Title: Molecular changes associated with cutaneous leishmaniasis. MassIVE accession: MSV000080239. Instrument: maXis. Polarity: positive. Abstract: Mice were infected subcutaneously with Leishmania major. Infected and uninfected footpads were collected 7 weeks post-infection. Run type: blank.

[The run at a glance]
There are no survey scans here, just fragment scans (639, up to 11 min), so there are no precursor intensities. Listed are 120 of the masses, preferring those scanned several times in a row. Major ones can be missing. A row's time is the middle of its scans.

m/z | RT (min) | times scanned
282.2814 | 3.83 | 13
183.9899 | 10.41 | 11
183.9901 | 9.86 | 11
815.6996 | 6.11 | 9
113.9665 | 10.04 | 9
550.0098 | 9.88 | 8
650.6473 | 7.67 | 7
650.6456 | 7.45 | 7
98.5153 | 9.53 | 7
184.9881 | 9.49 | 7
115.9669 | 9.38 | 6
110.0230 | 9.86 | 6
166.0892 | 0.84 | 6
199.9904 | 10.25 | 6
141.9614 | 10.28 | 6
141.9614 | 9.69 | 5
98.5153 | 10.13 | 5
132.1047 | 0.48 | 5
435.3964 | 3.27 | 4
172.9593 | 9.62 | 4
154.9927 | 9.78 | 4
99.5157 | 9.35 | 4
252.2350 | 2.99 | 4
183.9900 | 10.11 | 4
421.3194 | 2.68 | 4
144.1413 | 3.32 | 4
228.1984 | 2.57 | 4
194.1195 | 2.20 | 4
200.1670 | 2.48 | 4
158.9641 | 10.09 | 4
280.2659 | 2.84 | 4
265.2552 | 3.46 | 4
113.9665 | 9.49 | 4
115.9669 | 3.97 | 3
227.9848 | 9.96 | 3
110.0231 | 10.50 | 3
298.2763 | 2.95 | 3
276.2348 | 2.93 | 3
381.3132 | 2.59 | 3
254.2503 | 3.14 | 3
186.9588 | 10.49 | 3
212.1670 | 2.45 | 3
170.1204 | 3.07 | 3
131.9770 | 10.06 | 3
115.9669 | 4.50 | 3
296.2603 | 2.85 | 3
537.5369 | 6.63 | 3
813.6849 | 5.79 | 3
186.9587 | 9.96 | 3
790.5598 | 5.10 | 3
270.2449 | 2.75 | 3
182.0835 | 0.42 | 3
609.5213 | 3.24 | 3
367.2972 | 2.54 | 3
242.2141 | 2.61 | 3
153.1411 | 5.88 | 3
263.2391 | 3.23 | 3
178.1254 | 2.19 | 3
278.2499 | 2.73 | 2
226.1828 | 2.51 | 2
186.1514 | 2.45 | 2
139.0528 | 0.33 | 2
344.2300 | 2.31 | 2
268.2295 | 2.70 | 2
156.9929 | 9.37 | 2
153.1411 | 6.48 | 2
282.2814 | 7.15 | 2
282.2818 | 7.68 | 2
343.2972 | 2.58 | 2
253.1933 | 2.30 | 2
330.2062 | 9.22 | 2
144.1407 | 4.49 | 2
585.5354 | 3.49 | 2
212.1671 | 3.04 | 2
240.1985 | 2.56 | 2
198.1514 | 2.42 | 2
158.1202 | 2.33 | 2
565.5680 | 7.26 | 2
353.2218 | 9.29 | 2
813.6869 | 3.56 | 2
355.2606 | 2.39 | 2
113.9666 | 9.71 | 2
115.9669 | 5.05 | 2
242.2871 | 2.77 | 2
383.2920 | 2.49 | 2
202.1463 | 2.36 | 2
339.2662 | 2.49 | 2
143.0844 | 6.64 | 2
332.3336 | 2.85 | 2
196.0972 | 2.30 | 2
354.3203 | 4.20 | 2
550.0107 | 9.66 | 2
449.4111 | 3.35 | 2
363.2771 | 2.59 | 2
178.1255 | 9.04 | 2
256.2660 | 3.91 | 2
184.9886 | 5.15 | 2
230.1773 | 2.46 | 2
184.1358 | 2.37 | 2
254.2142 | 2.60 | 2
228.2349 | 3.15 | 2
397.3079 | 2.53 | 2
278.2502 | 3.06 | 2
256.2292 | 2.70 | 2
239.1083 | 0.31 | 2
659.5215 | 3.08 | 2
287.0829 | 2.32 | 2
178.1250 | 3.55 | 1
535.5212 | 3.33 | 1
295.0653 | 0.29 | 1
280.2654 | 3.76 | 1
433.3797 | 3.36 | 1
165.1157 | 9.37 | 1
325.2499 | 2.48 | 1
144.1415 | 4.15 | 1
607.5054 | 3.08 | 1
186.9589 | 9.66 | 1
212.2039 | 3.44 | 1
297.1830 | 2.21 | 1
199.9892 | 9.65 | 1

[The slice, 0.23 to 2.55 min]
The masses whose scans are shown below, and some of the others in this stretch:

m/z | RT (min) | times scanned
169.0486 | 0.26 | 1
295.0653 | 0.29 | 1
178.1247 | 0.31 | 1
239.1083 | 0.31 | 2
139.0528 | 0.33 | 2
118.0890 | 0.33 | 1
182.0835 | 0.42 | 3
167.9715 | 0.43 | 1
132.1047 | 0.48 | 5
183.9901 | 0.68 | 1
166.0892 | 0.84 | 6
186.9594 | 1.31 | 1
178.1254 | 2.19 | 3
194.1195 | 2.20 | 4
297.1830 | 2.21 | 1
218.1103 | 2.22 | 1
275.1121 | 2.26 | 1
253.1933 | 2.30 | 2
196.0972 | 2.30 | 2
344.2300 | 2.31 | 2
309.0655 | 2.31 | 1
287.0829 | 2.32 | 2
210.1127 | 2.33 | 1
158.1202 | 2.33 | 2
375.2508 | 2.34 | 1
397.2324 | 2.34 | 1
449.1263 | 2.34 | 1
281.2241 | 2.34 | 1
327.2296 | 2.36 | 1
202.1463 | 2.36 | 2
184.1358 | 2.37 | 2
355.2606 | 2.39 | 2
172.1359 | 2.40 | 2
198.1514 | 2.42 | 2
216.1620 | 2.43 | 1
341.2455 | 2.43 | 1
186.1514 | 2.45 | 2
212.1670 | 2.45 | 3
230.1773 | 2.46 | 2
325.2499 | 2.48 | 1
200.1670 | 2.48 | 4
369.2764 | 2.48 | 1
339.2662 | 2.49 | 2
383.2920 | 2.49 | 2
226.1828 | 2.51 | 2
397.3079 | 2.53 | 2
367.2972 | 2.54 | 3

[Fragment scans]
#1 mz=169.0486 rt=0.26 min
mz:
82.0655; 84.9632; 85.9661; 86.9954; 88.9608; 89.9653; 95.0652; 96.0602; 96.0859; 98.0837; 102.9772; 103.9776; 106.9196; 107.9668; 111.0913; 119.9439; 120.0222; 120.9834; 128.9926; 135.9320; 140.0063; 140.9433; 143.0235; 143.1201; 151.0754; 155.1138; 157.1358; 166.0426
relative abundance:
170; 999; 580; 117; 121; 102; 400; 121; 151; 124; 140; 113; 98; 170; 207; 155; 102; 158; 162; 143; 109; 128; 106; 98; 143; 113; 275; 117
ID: Unassigned.

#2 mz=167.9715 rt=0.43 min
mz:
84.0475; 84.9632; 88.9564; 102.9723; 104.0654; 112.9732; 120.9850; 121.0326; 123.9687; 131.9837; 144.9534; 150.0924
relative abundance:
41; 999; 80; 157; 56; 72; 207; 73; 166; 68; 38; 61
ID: Likely calcium adduct ion: CaC5H4O4+. Confidence 0.85.

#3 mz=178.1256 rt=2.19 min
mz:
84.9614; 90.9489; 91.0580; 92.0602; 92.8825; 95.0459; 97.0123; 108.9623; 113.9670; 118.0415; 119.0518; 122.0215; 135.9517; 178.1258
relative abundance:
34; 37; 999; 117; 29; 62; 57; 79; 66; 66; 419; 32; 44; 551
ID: Losses from the precursor: C3H9N to 119.0518. Formula candidates: C8H20NOS+ 0.27.

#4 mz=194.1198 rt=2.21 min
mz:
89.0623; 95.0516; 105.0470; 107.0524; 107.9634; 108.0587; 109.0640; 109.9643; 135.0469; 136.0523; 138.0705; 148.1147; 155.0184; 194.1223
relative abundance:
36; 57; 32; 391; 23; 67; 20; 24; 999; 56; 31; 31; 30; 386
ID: Ion formula probably C11H16NO2+. This scan alone may not settle the call. Some main peaks are unassigned, so the spectrum may be mixed.

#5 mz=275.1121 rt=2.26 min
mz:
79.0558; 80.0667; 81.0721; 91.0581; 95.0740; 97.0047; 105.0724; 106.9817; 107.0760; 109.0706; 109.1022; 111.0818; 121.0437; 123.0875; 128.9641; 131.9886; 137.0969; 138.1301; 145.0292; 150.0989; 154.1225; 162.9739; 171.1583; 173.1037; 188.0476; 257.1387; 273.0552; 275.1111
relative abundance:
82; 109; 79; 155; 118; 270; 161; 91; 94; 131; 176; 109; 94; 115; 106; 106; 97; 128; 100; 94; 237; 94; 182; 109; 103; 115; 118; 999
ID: No annotation.

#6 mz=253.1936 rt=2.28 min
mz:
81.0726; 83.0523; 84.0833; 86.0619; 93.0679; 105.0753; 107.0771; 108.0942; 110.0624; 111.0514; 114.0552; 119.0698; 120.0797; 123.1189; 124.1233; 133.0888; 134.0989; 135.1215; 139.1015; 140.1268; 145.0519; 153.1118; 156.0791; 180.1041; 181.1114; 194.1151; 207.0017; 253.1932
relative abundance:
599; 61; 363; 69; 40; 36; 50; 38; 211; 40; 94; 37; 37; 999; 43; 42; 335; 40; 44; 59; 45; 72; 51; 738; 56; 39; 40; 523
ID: No annotation.

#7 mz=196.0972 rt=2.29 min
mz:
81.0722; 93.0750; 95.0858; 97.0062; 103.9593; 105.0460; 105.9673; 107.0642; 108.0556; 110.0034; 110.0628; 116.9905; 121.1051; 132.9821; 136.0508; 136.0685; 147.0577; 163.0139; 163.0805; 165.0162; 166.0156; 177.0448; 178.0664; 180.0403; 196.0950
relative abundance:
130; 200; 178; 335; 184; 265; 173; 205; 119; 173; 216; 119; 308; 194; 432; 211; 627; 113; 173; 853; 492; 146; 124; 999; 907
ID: Ion formula probably C10H14NO3+. This scan alone may not settle the call. Some main peaks are unassigned, so the spectrum may be mixed.

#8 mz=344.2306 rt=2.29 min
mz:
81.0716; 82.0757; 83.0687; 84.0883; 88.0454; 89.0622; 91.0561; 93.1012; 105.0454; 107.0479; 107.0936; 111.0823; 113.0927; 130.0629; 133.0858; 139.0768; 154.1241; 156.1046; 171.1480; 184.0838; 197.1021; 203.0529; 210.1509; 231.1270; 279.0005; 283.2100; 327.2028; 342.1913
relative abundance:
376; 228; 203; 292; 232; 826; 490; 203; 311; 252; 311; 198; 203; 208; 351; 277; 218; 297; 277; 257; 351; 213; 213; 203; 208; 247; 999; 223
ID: Losses from the precursor: NH3 to 327.2028.

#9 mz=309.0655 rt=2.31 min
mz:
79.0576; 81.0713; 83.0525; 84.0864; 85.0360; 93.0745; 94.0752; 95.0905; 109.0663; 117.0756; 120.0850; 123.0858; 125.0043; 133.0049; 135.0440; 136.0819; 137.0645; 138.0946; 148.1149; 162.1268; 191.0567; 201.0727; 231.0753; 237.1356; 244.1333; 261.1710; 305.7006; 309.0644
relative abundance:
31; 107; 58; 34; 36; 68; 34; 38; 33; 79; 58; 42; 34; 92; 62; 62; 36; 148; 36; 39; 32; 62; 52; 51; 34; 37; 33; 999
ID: Ion formula probably C9H20NaO6P2+. Another ion of the same compound would help confirm this.

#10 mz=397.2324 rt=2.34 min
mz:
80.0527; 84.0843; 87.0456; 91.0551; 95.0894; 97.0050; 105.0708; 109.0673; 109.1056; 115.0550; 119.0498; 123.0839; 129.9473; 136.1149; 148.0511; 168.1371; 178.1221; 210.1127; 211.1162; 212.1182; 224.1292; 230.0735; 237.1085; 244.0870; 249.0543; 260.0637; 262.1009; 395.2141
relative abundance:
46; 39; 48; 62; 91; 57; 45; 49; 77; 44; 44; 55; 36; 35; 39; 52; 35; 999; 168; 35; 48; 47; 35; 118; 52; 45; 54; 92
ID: Ion formula probably C18H34N2NaO6+. Another ion of the same compound would help confirm this. Confidence 0.84.
Assigned peaks: 87.0456 = C4H7O2+; 91.0551 = C7H7+; 105.0708 = C8H9+; 115.0550 = C9H7+; 119.0498 = C8H7O+; 224.1292 = C12H18NO3+

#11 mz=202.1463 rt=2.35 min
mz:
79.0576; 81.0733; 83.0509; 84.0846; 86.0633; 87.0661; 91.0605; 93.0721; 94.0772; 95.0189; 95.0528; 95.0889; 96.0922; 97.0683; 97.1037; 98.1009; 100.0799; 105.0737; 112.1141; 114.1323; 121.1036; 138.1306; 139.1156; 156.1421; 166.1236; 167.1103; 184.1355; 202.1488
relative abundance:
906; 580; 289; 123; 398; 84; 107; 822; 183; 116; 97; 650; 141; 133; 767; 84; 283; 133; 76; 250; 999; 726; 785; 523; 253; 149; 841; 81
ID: Ion formula probably C10H20NO3+. Another ion of the same compound would help confirm this. Some main peaks are unassigned, so the spectrum may be mixed.

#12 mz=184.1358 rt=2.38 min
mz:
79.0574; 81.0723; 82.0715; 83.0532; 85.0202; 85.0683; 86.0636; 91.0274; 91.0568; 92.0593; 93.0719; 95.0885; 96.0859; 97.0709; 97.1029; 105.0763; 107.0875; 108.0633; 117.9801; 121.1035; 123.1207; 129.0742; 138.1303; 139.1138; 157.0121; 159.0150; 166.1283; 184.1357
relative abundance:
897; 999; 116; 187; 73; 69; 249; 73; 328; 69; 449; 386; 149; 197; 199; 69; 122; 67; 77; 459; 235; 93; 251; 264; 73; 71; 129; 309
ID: Losses from the precursor: CH3NO to 139.1138, CH2O2 to 138.1303, C3H9NO2 to 93.0719.

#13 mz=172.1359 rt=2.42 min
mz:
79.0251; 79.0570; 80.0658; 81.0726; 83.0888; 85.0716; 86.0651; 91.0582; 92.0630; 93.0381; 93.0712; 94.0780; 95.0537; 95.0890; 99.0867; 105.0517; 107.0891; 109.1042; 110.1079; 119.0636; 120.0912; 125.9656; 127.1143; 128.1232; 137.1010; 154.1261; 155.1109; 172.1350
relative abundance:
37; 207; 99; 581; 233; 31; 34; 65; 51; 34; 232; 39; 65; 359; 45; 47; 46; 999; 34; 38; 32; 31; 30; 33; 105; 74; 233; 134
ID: Losses from the precursor: NH3 to 155.1109, C3H9NO2 to 81.0726.

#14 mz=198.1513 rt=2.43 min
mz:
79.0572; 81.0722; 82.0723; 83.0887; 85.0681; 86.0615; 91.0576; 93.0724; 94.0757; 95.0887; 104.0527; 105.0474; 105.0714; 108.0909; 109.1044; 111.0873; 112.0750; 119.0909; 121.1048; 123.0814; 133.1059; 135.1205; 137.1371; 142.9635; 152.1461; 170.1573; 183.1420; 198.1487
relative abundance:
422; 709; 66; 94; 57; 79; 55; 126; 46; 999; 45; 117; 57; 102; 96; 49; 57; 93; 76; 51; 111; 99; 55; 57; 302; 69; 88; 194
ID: Ion formula probably C11H20NO2+. This scan alone may not settle the call. Some main peaks are unassigned, so the spectrum may be mixed.

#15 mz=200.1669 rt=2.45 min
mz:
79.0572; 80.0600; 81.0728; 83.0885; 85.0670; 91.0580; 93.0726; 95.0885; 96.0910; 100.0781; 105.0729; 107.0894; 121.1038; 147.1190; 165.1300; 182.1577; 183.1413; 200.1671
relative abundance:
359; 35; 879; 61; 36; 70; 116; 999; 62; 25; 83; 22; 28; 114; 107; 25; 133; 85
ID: Ion formula probably C11H22NO2+. Some main peaks are unassigned, so the spectrum may be mixed.

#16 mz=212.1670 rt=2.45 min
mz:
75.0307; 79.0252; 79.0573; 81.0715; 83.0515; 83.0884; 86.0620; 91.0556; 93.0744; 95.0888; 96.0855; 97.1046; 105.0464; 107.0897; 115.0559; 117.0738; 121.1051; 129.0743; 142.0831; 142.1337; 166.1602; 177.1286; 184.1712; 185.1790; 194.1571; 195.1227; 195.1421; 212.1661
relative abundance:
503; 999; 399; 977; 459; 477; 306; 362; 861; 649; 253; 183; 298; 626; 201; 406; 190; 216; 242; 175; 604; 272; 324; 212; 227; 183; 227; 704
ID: Composition C12H22NO2+; not identified further. This scan alone may not settle the call. Some main peaks are unassigned, so the spectrum may be mixed.

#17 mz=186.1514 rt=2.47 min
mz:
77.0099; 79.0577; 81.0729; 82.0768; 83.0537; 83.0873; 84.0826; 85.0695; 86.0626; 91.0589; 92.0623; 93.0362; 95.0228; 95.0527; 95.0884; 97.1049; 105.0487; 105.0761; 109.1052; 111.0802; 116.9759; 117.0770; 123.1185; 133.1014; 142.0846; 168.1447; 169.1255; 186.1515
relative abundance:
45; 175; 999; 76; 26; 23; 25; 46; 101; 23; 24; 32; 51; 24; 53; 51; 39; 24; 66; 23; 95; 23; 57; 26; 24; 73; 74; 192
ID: Ion formula probably C10H20NO2+. This scan alone may not settle the call. Some main peaks are unassigned, so the spectrum may be mixed.

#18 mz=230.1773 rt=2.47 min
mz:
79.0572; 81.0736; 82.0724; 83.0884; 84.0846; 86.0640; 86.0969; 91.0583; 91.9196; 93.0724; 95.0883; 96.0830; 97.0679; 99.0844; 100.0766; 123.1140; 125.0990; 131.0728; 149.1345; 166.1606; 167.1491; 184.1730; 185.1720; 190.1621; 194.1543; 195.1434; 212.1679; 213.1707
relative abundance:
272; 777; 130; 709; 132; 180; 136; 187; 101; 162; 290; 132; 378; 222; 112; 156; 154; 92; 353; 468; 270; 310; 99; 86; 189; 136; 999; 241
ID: Composition C12H24NO3+; not identified further. This scan alone may not settle the call. Some main peaks are unassigned, so the spectrum may be mixed.

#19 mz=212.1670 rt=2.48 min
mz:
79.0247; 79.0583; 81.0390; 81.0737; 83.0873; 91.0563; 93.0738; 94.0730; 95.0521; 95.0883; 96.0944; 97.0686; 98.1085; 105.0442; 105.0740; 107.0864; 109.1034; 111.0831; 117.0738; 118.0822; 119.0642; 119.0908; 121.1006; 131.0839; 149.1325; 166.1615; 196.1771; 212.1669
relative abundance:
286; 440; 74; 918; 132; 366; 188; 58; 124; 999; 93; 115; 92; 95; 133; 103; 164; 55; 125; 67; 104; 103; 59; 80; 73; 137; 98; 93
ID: Composition C12H22NO2+; not identified further. This scan alone may not settle the call. Some main peaks are unassigned, so the spectrum may be mixed.

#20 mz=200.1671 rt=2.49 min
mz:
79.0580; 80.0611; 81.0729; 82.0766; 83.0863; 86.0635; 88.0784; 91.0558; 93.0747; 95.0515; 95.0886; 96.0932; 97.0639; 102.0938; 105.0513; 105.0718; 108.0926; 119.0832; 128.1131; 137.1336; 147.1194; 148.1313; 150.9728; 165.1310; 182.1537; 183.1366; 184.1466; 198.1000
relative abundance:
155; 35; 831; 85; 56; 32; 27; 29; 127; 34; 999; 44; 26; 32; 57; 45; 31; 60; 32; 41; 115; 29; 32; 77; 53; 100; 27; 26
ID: Ion formula probably C11H22NO2+. Some main peaks are unassigned, so the spectrum may be mixed.

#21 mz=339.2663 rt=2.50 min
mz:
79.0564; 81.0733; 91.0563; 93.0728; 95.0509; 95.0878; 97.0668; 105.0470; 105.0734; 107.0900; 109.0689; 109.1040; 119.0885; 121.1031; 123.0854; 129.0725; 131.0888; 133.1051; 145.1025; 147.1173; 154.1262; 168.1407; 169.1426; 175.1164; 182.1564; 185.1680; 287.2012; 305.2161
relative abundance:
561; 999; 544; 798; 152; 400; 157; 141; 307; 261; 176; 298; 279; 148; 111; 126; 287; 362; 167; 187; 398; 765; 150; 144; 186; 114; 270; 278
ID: Unassigned.

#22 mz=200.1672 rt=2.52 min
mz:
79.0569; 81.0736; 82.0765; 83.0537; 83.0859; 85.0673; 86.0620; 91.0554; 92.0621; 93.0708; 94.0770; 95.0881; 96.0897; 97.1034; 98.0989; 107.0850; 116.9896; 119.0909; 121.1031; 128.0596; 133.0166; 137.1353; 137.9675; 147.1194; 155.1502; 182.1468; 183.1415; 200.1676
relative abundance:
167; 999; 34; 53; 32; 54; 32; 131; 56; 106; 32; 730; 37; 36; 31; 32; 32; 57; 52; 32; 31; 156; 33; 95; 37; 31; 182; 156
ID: Ion formula probably C11H22NO2+. Some main peaks are unassigned, so the spectrum may be mixed.

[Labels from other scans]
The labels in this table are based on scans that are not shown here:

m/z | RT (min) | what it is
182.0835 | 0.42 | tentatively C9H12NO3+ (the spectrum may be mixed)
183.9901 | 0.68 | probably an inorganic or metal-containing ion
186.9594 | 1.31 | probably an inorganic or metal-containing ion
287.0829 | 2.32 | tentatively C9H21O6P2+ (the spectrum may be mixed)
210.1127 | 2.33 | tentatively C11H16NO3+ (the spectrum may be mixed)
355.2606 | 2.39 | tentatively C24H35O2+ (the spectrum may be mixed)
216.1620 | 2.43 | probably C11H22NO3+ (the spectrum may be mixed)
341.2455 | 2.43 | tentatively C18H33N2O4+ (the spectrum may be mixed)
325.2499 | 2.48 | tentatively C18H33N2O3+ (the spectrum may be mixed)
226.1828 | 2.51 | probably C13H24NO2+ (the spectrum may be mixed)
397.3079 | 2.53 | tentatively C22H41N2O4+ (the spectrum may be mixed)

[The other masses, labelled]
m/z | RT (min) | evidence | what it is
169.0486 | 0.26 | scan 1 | unknown
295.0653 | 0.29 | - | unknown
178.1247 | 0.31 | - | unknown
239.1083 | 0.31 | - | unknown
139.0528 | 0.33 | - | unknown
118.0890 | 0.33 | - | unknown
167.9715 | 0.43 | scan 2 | probably a calcium adduct ion
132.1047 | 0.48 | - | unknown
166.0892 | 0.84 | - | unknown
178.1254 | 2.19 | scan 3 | unknown
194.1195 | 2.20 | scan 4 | tentatively C11H16NO2+ (the spectrum may be mixed)
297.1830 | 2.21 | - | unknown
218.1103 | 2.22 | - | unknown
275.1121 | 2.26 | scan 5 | unknown
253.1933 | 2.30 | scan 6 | unknown
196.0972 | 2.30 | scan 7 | tentatively C10H14NO3+ (the spectrum may be mixed)
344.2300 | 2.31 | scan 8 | unknown
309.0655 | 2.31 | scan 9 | tentatively C9H20NaO6P2+
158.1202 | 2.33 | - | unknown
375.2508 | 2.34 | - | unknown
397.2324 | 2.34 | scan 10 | tentatively C18H34N2NaO6+
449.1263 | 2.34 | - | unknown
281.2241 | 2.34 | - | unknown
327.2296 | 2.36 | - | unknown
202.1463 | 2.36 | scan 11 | tentatively C10H20NO3+ (the spectrum may be mixed)
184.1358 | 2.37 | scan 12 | unknown
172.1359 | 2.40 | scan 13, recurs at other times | unknown (perhaps background, or a peak's tail)
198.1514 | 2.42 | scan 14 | tentatively C11H20NO2+ (the spectrum may be mixed)
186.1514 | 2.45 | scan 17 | tentatively C10H20NO2+ (the spectrum may be mixed)
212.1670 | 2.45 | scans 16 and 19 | probably C12H22NO2+ (the spectrum may be mixed)
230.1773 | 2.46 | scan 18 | probably C12H24NO3+ (the spectrum may be mixed)
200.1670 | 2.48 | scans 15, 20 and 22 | tentatively C11H22NO2+ (the spectrum may be mixed)
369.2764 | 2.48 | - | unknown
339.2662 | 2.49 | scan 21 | unknown
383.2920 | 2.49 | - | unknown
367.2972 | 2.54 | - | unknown